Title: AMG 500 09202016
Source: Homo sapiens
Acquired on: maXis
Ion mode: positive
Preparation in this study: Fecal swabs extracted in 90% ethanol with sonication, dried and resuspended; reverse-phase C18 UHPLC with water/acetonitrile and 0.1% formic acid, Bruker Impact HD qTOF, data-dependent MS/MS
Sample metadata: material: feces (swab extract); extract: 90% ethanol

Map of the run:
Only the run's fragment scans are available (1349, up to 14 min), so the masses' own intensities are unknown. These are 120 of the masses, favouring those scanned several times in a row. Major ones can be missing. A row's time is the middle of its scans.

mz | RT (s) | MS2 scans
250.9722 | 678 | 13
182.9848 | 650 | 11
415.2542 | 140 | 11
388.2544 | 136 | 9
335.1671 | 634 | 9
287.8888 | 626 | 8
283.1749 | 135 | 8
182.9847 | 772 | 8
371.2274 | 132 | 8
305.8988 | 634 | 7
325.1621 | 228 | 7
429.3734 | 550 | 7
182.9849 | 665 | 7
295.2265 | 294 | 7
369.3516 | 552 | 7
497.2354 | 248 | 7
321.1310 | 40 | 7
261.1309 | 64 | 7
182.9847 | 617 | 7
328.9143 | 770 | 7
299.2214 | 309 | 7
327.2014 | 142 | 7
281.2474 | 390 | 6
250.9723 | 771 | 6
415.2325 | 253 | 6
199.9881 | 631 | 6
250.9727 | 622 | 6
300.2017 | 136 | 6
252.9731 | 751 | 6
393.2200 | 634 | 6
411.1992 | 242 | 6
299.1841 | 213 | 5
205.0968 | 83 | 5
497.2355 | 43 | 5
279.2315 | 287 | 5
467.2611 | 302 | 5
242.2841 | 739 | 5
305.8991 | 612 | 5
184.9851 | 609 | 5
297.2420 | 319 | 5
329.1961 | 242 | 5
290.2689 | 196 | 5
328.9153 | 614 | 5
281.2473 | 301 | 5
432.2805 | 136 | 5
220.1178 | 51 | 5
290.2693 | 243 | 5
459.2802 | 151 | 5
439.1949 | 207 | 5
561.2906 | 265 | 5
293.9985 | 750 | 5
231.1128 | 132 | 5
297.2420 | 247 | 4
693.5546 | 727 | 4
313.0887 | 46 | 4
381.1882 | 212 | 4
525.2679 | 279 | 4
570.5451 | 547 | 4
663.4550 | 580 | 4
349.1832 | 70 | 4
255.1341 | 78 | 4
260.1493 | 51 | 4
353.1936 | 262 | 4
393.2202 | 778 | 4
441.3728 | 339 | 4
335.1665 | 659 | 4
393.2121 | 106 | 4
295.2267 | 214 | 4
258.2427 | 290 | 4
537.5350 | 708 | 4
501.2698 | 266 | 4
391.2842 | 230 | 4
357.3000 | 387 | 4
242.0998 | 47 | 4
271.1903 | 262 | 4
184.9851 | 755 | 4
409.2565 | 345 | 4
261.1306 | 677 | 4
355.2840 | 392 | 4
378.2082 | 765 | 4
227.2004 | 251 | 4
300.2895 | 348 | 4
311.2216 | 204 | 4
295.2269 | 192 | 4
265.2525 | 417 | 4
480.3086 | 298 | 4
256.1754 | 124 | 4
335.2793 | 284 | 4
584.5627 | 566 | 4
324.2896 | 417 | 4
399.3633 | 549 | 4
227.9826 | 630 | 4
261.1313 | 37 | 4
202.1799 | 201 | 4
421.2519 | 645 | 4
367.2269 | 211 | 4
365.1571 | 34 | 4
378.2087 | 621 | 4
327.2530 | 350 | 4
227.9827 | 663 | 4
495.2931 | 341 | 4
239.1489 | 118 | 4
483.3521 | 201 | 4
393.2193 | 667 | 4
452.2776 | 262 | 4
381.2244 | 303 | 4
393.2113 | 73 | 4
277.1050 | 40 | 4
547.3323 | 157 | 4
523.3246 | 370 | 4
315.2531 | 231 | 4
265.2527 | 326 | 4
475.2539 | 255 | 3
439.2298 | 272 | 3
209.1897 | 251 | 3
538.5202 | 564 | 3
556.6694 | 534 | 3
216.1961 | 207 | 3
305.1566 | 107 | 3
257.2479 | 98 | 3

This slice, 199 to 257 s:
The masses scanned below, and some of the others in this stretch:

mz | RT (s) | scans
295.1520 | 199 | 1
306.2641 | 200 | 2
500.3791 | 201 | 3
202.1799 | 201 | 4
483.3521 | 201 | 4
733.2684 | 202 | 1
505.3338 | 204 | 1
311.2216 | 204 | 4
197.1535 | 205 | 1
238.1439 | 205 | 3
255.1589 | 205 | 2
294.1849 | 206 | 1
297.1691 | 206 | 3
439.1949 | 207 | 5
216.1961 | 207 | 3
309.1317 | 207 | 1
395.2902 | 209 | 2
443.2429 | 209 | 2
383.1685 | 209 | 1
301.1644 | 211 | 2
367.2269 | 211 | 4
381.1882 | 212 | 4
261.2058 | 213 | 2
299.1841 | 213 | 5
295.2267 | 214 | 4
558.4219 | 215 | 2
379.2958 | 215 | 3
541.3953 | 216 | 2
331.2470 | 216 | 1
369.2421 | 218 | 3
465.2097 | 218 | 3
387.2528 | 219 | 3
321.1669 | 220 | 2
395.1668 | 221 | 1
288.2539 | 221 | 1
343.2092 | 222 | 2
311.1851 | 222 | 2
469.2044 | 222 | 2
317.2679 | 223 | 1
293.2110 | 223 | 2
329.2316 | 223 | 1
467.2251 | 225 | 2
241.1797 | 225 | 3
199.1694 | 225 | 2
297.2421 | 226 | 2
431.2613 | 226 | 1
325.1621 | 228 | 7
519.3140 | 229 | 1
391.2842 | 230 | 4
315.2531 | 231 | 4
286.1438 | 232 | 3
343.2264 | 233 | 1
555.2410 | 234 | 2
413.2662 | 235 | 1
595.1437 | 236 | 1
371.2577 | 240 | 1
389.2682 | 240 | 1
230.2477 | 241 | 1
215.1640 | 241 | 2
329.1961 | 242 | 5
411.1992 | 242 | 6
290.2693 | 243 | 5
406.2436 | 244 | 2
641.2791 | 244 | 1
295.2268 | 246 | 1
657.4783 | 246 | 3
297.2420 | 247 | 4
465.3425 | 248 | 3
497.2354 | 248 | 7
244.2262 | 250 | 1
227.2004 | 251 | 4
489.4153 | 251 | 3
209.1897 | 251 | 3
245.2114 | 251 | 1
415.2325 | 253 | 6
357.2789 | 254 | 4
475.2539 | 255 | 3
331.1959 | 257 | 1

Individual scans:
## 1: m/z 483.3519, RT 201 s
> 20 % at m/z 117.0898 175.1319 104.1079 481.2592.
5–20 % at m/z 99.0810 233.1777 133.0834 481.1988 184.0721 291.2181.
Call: Likely PPG (8), CC(O)COC(C)COC(C)COC(C)COC(C)COC(C)COC(C)COC(C)CO (C24H50O9, [M+H]+). Class: Organooxygen compounds.
Peak formulas, by exact mass:
- 117.0898 C6H13O2+
- 175.1319 C9H19O3+
Possible structures for C24H50O9 [M+H]+ (probability):
- PPG (8), CC(O)COC(C)COC(C)COC(C)COC(C)COC(C)COC(C)COC(C)CO, p=82%
- CC(O)COC(C)COC(C)COC(C)COCC(C)OCC(C)OCC(C)OCC(C)O, p=4%
- not listed, p=14%

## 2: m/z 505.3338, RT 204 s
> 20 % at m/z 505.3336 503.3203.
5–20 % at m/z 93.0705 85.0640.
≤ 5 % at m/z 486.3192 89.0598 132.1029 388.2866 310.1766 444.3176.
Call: Appears at about the same time as scan 1, and together they fit one molecule, C24H50O9, as [M+H]+ there and [M+Na]+ here. That would make the ion C24H50NaO9+.

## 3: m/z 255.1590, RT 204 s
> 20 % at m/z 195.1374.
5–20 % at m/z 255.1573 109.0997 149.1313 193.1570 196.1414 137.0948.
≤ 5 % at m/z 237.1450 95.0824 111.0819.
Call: The ion is C14H23O4+. This scan alone may not settle the call.
Peak formulas, by exact mass:
- 109.0997 C8H13+
- 137.0948 C9H13O+
- 149.1313 C11H17+
- 193.1570 C13H21O+
- 195.1374 C12H19O2+
- 255.1573 C14H23O4+ (precursor)
Possible structures for C14H22O4 [M+H]+ (probability):
- (6-heptyl-5-oxo-2H-pyran-2-yl) acetate, CCCCCCCC1OC(OC(C)=O)C=CC1=O, p=7%
- Pestalolide B, C=C1C(=O)OC(C(=O)OC)C1CCCCCCC, p=3%
- not listed, p=90%

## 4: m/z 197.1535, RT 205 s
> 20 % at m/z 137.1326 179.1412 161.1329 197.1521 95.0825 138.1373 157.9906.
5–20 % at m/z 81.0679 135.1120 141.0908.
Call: Tentative composition C12H21O2+. This ion alone may not settle the call.

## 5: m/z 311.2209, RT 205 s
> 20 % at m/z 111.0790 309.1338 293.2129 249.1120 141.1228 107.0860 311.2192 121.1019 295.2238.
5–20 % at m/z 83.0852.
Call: The ion is C18H31O4+. This scan alone may not settle the call.

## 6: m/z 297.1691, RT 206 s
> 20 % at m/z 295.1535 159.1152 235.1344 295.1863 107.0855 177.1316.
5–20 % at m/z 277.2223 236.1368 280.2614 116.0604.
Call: Tentative composition C16H25O5+. This scan alone may not settle the call.

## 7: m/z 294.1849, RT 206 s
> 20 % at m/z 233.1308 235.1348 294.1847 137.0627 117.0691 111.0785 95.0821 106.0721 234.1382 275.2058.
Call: Tentatively Amitriptylinoxide, C[N+](C)([O-])CCC=C1c2ccccc2CCc2ccccc21 (C20H23NO, [M+H]+).

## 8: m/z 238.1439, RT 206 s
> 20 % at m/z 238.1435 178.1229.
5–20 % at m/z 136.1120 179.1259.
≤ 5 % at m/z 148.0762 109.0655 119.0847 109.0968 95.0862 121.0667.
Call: The ion is C13H20NO3+. This scan alone may not settle the call.

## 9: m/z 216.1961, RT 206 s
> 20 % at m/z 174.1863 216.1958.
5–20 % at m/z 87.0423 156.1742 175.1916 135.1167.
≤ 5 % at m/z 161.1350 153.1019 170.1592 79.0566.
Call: The ion is C12H26NO2+. This scan alone may not settle the call.

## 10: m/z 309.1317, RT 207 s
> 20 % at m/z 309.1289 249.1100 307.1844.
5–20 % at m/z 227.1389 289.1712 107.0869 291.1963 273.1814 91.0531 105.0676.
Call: Tentative composition C14H22NaO6+. This scan alone may not settle the call.

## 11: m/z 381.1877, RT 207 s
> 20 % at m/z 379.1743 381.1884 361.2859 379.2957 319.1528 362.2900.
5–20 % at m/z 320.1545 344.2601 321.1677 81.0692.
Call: Tentative composition C18H30NaO7+. This scan alone may not settle the call.

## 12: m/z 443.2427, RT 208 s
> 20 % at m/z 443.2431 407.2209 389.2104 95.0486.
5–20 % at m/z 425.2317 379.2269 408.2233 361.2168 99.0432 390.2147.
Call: C26H35O6+; most likely C26H34O6 as [M+H]+. No structure assigned.
Peak formulas, by exact mass:
- 95.0486 C6H7O+
- 99.0432 C5H7O2+
- 389.2104 C26H29O3+
- 407.2209 C26H31O4+
- 425.2317 C26H33O5+
- 443.2431 C26H35O6+ (precursor)

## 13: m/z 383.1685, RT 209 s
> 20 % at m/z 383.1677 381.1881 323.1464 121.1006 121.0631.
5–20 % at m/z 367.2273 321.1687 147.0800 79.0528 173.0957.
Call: Tentative composition C17H28NaO8+.

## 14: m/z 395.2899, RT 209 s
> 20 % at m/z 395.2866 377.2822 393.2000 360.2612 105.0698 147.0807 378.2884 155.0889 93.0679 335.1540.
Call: The ion is C22H39N2O4+. This scan alone may not settle the call.

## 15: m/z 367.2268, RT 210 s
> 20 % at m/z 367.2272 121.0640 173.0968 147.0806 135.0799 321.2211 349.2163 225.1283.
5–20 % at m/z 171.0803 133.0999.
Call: The ion is C24H31O3+. Class: Steroids and steroid derivatives.
Peak formulas, by exact mass:
- 121.0640 C8H9O+
- 133.0999 C10H13+
- 135.0799 C9H11O+
- 147.0806 C10H11O+
- 171.0803 C12H11O+
- 321.2211 C23H29O+
- 367.2272 C24H31O3+ (precursor)

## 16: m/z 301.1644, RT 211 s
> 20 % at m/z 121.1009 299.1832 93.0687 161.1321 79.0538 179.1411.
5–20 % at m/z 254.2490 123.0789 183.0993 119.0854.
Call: Tentative composition C15H25O6+. This scan alone may not settle the call.
Peak formulas, by exact mass:
- 79.0538 C6H7+
- 93.0687 C7H9+
- 119.0854 C9H11+
- 121.1009 C9H13+
- 123.0789 C8H11O+
- 161.1321 C12H17+

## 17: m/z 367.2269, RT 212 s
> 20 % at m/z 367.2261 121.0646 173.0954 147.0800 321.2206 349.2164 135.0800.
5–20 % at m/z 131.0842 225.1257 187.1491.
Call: The ion is C24H31O3+.
Peak formulas, by exact mass:
- 121.0646 C8H9O+
- 131.0842 C10H11+
- 135.0800 C9H11O+
- 147.0800 C10H11O+
- 173.0954 C12H13O+
- 225.1257 C16H17O+
- 321.2206 C23H29O+
- 367.2261 C24H31O3+ (precursor)

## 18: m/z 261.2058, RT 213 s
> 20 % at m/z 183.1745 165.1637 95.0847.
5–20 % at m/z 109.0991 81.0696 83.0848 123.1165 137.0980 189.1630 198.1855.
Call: C14H29O4+; most likely C14H28O4 as [M+H]+. No structure assigned.

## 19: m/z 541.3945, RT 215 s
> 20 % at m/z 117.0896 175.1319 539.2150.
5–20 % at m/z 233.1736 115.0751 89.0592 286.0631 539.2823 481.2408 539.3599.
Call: Likely PPG (9), CC(O)COC(C)COC(C)COC(C)COC(C)COC(C)COC(C)COC(C)COC(C)CO (C27H56O10, [M+H]+). Class: Organooxygen compounds.
Peak formulas, by exact mass:
- 89.0592 C4H9O2+ (*COC(C)CO)
- 115.0751 C6H11O2+
- 117.0896 C6H13O2+
- 175.1319 C9H19O3+
- 233.1736 C12H25O4+
Possible structures for C27H56O10 [M+H]+ (probability):
- PPG (9), CC(O)COC(C)COC(C)COC(C)COC(C)COC(C)COC(C)COC(C)COC(C)CO, p=85%
- not listed, p=15%

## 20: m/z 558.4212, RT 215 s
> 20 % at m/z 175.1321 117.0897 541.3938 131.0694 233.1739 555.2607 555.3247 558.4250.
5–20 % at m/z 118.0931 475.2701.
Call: Elutes with scan 19, and the two masses fit one molecule, C27H56O10, as [M+H]+ there and [M+NH4]+ here. So this ion is probably C27H60NO10+.
Peak formulas, by exact mass:
- 117.0897 C6H13O2+
- 131.0694 C6H11O3+
- 175.1321 C9H19O3+
- 233.1739 C12H25O4+
- 541.3938 C27H57O10+
- 558.4250 C27H60NO10+ (precursor)
Possible structures for C27H56O10 [M+NH4]+ (probability):
- PPG (9), CC(O)COC(C)COC(C)COC(C)COC(C)COC(C)COC(C)COC(C)COC(C)CO, p=20%
- not listed, p=80%

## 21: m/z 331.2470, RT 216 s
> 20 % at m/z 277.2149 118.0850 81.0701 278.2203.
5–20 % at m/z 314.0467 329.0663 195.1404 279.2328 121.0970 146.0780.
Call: Tentative composition C18H35O5+. This ion alone may not settle the call.

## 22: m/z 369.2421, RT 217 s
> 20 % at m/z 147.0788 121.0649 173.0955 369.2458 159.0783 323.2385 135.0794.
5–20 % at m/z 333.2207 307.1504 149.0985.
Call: The ion is C24H33O3+.
Peak formulas, by exact mass:
- 121.0649 C8H9O+
- 135.0794 C9H11O+
- 147.0788 C10H11O+
- 173.0955 C12H13O+
- 333.2207 C24H29O+
Possible structures for C24H32O3 [M+H]+ (probability):
- 3-Oxochola-1,4,6-trien-24-oic acid, CC(CCC(=O)O)C1CCC2C3C=CC4=CC(=O)C=CC4(C)C3CCC12C, p=10%
- C=CCC1CC2=CC(=O)C=CC2(C)C2CCC3(C)C(OC(C)=O)CCC3C12, p=4%
- CC12C=CC(O)=CC1=CCC1C2CCC2(C)C(C3CCC(=O)OC3)CCC12, p=3%
- not listed, p=83%

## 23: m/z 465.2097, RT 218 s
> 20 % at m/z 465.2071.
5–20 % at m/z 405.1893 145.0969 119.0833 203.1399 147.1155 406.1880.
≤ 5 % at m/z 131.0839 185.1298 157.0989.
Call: The ion is C22H34NaO9+.
Peak formulas, by exact mass:
- 131.0839 C10H11+
- 147.1155 C11H15+
- 203.1399 C12H20NaO+
- 405.1893 C22H29O7+
- 465.2071 C22H34NaO9+ (precursor)

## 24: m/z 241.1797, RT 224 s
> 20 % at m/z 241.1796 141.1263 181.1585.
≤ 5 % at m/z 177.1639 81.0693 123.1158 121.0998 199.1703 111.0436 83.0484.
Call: The ion is C14H25O3+.
Peak formulas, by exact mass:
- 81.0693 C6H9+
- 83.0484 C5H7O+
- 111.0436 C6H7O2+
- 121.0998 C9H13+
- 123.1158 C9H15+
- 141.1263 C9H17O+
- 177.1639 C13H21+
- 181.1585 C12H21O+
- 241.1796 C14H25O3+ (precursor)

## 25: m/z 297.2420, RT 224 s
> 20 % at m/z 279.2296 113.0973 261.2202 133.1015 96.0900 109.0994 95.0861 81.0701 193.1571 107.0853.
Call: The ion is C18H33O3+.
Peak formulas, by exact mass:
- 81.0701 C6H9+
- 95.0861 C7H11+
- 107.0853 C8H11+
- 133.1015 C10H13+
- 193.1571 C13H21O+
- 261.2202 C18H29O+
- 279.2296 C18H31O2+

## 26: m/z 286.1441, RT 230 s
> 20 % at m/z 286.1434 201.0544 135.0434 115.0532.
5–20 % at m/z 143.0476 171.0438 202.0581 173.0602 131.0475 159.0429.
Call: Level 2: Piperine | C17H19NO3 | [M+H]+ | O=C(C=CC=Cc1ccc2c(c1)OCO2)N1CCCCC1.
Peak formulas, by exact mass:
- 115.0532 C9H7+
- 131.0475 C9H7O+
- 135.0434 C8H7O2+
- 143.0476 C10H7O+
- 159.0429 C10H7O2+
- 171.0438 C11H7O2+
- 201.0544 C12H9O3+ (*C(=O)C=CC=Cc1ccc2c(c1)OCO2)
- 286.1434 C17H20NO3+ (precursor)

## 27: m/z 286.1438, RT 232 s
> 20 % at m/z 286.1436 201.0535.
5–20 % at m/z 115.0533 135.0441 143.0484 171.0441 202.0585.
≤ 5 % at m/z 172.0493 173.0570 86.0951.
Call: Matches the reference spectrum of Piperine. Formula C17H19NO3, ion [M+H]+, structure O=C(C=CC=Cc1ccc2c(c1)OCO2)N1CCCCC1.
Peak formulas, by exact mass:
- 86.0951 C5H12N+ (*N1CCCCC1)
- 115.0533 C9H7+
- 135.0441 C8H7O2+
- 143.0484 C10H7O+
- 171.0441 C11H7O2+
- 201.0535 C12H9O3+ (*C(=O)C=CC=Cc1ccc2c(c1)OCO2)
- 286.1436 C17H20NO3+ (precursor)

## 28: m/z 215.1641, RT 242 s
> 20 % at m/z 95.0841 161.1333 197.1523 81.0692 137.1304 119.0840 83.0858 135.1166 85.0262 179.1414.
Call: The ion is C12H23O3+. This ion alone may not settle the call.
Peak formulas, by exact mass:
- 81.0692 C6H9+
- 83.0858 C6H11+
- 95.0841 C7H11+
- 119.0840 C9H11+
- 135.1166 C10H15+
- 179.1414 C12H19O+
- 197.1523 C12H21O2+

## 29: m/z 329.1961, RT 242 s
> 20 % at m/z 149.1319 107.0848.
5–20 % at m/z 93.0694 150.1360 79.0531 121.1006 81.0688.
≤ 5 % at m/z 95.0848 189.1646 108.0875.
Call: C17H29O6+; most likely C17H28O6 as [M+H]+. No structure assigned. Class: Carboxylic acids and derivatives.
Peak formulas, by exact mass:
- 79.0531 C6H7+
- 81.0688 C6H9+
- 93.0694 C7H9+
- 107.0848 C8H11+
- 121.1006 C9H13+
- 149.1319 C11H17+

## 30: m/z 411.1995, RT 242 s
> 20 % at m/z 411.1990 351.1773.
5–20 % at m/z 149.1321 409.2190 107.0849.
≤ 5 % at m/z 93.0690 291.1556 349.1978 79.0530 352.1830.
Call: C19H32NaO8+; most likely C19H32O8 as [M+Na]+. No structure assigned. Class: Carboxylic acids and derivatives.
Peak formulas, by exact mass:
- 79.0530 C6H7+
- 93.0690 C7H9+
- 107.0849 C8H11+
- 149.1321 C11H17+
- 291.1556 C15H24NaO4+
- 349.1978 C18H30NaO5+
- 351.1773 C17H28NaO6+
- 411.1990 C19H32NaO8+ (precursor)

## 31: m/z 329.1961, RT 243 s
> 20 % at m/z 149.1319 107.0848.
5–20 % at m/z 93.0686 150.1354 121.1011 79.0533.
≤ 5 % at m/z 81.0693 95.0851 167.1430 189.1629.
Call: C17H29O6+; most likely C17H28O6 as [M+H]+. No structure assigned. Class: Carboxylic acids and derivatives.
Peak formulas, by exact mass:
- 79.0533 C6H7+
- 81.0693 C6H9+
- 93.0686 C7H9+
- 107.0848 C8H11+
- 121.1011 C9H13+
- 149.1319 C11H17+

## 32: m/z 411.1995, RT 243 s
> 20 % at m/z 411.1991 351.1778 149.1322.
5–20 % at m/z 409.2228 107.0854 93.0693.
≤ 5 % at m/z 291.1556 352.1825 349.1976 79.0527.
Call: C19H32NaO8+; most likely C19H32O8 as [M+Na]+. No structure assigned. Class: Carboxylic acids and derivatives.
Peak formulas, by exact mass:
- 93.0693 C7H9+
- 107.0854 C8H11+
- 149.1322 C11H17+
- 291.1556 C15H24NaO4+
- 349.1976 C18H30NaO5+
- 351.1778 C19H27O6+
- 411.1991 C19H32NaO8+ (precursor)

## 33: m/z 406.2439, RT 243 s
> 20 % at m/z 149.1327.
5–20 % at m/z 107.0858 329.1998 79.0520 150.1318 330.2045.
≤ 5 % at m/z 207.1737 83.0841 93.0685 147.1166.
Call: Elutes with scan 30, and together they fit one molecule, C19H32O8, as [M+Na]+ there and [M+NH4]+ here. So this ion is probably C19H36NO8+.
Peak formulas, by exact mass:
- 93.0685 C7H9+
- 107.0858 C8H11+
- 149.1327 C11H17+
- 207.1737 C14H23O+

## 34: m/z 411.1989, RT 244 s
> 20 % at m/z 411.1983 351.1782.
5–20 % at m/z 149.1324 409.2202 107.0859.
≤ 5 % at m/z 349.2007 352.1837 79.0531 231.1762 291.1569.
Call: C19H32NaO8+; most likely C19H32O8 as [M+Na]+. No structure assigned.
Peak formulas, by exact mass:
- 79.0531 C6H7+
- 107.0859 C8H11+
- 149.1324 C11H17+
- 291.1569 C17H23O4+
- 351.1782 C19H27O6+
- 411.1983 C19H32NaO8+ (precursor)

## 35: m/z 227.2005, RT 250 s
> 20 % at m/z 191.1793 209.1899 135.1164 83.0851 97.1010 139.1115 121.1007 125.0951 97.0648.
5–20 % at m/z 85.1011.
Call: The ion is C14H27O2+.
Peak formulas, by exact mass:
- 83.0851 C6H11+
- 85.1011 C6H13+
- 97.0648 C6H9O+
- 97.1010 C7H13+
- 121.1007 C9H13+
- 125.0951 C8H13O+
- 139.1115 C9H15O+
- 191.1793 C14H23+
- 209.1899 C14H25O+

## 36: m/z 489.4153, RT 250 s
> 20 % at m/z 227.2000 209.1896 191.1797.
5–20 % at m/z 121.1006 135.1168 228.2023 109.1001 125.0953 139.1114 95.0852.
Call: The ion is C28H57O6+. Class: Fatty Acyls.
Peak formulas, by exact mass:
- 95.0852 C7H11+
- 109.1001 C8H13+
- 121.1006 C9H13+
- 125.0953 C8H13O+
- 135.1168 C10H15+
- 139.1114 C9H15O+
- 209.1896 C14H25O+
- 227.2000 C14H27O2+

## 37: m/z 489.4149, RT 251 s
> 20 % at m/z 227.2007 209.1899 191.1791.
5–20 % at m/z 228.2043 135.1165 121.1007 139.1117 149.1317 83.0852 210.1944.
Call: The ion is C28H57O6+.

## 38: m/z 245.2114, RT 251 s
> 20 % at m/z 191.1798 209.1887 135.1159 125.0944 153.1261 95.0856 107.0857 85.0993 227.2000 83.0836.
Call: The ion is C14H29O3+. This ion alone may not settle the call.

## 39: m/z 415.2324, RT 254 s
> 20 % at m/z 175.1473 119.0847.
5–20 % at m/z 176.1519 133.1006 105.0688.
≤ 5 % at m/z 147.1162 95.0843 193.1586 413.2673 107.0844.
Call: C21H35O8+; most likely C21H34O8 as [M+H]+. No structure assigned.
Peak formulas, by exact mass:
- 105.0688 C8H9+
- 119.0847 C9H11+
- 133.1006 C10H13+
- 147.1162 C11H15+
- 175.1473 C13H19+
Possible structures for C21H34O8 [M+H]+ (probability):
- CC(=O)OC(C)C=CC1=C(C)CC(OC2OC(CO)C(O)C(O)C2O)CC1(C)C (in silico), p=11%
- not listed, p=89%

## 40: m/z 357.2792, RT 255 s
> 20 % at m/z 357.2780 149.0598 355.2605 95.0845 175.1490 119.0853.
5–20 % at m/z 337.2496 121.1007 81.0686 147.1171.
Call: The ion is C24H37O2+.
Peak formulas, by exact mass:
- 81.0686 C6H9+
- 95.0845 C7H11+
- 119.0853 C9H11+
- 121.1007 C9H13+
- 147.1171 C11H15+
- 149.0598 C9H9O2+
- 357.2780 C24H37O2+ (precursor)

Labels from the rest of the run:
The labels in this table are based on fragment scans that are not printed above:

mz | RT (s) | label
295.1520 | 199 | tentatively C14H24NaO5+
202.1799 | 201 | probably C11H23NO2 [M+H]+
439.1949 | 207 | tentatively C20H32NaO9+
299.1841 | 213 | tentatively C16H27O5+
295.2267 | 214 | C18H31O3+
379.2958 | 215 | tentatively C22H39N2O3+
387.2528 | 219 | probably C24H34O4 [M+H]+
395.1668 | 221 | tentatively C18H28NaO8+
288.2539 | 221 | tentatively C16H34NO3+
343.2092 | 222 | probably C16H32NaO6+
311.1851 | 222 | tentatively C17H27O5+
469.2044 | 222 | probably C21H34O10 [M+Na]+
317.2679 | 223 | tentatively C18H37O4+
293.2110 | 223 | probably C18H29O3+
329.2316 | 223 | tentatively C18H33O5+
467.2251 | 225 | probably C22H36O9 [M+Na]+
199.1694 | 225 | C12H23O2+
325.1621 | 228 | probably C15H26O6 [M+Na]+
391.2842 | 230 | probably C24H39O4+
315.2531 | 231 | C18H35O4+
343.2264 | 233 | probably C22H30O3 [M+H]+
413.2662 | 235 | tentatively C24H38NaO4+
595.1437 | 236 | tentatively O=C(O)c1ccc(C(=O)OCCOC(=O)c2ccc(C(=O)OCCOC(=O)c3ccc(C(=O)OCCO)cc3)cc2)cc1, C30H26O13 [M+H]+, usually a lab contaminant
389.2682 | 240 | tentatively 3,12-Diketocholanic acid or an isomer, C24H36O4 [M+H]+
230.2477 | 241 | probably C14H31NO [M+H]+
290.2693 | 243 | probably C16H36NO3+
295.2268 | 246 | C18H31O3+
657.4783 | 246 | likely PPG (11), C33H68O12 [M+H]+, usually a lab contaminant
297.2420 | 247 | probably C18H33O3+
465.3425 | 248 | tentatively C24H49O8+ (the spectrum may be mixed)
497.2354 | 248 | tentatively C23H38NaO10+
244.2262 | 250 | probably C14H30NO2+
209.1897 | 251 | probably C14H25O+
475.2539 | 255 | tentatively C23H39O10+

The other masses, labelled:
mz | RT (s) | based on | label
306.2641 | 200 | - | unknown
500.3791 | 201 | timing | probably [M+NH4]+ of the molecule that gives 483.3521 (likely PPG (8)), usually a lab contaminant
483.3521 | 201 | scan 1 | likely PPG (8), C24H50O9 [M+H]+, usually a lab contaminant
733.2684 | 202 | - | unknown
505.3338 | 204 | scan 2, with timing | probably [M+Na]+ of the molecule that gives 483.3521 (likely PPG (8)), usually a lab contaminant
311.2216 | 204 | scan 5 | probably C18H31O4+
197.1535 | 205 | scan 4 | tentatively C12H21O2+
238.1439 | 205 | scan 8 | probably C13H20NO3+
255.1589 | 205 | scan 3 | probably C14H23O4+
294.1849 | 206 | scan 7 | tentatively Amitriptylinoxide, C20H23NO [M+H]+
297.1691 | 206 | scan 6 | tentatively C16H25O5+
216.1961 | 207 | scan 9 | probably C12H26NO2+
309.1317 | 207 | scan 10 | tentatively C14H22NaO6+
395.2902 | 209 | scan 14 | probably C22H39N2O4+
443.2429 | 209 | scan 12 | probably C26H34O6 [M+H]+
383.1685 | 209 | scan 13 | tentatively C17H28NaO8+
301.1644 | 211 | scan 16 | tentatively C15H25O6+
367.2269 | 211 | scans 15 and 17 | C24H31O3+
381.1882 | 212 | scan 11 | tentatively C18H30NaO7+
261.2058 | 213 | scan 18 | probably C14H28O4 [M+H]+
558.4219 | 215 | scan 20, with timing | probably [M+NH4]+ of the molecule that gives 541.3953 (likely PPG (9)), usually a lab contaminant
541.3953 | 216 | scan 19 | likely PPG (9), C27H56O10 [M+H]+, usually a lab contaminant
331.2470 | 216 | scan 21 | tentatively C18H35O5+
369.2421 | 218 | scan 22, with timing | probably [M+H-H2O]+ of the molecule that gives 387.2528 (C24H34O4)
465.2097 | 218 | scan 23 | C22H34NaO9+
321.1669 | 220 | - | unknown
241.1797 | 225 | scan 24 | C14H25O3+
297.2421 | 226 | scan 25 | C18H33O3+
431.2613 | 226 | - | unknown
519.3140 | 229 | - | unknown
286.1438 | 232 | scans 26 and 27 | putatively Piperine, C17H19NO3 [M+H]+
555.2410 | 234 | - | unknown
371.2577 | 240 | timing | probably [M+H-H2O]+ of the molecule that gives 389.2682 (tentatively 3,12-Diketocholanic acid or an isomer)
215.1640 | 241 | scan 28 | probably C12H23O3+
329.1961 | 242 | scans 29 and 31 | probably C17H28O6 [M+H]+
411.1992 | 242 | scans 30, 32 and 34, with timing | probably [M+Na]+ of the molecule that gives 406.2436 (C19H32O8)
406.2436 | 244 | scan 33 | probably C19H32O8 [M+NH4]+
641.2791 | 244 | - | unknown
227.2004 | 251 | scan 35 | C14H27O2+
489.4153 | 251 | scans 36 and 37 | C28H57O6+
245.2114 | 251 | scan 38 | probably C14H29O3+
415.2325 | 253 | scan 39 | probably C21H34O8 [M+H]+
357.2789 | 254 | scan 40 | C24H37O2+
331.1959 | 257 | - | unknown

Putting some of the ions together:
- At 201 s, 3 masses probably come from one molecule, likely PPG (8) (C24H50O9), usually a lab contaminant: 483.3521 [M+H]+, 505.3338 [M+Na]+ and 500.3791 [M+NH4]+.
- At 216 s, 2 masses probably come from one molecule, likely PPG (9) (C27H56O10), usually a lab contaminant: 541.3953 [M+H]+ and 558.4219 [M+NH4]+.
- At 219 s, 2 masses probably come from one molecule, C24H34O4: 387.2528 [M+H]+ and 369.2421 [M+H-H2O]+.
- At 240 s, 2 masses probably come from one molecule, tentatively 3,12-Diketocholanic acid or an isomer (C24H36O4): 389.2682 [M+H]+ and 371.2577 [M+H-H2O]+.
- At 244 s, 2 masses probably come from one molecule, C19H32O8: 406.2436 [M+NH4]+ and 411.1992 [M+Na]+.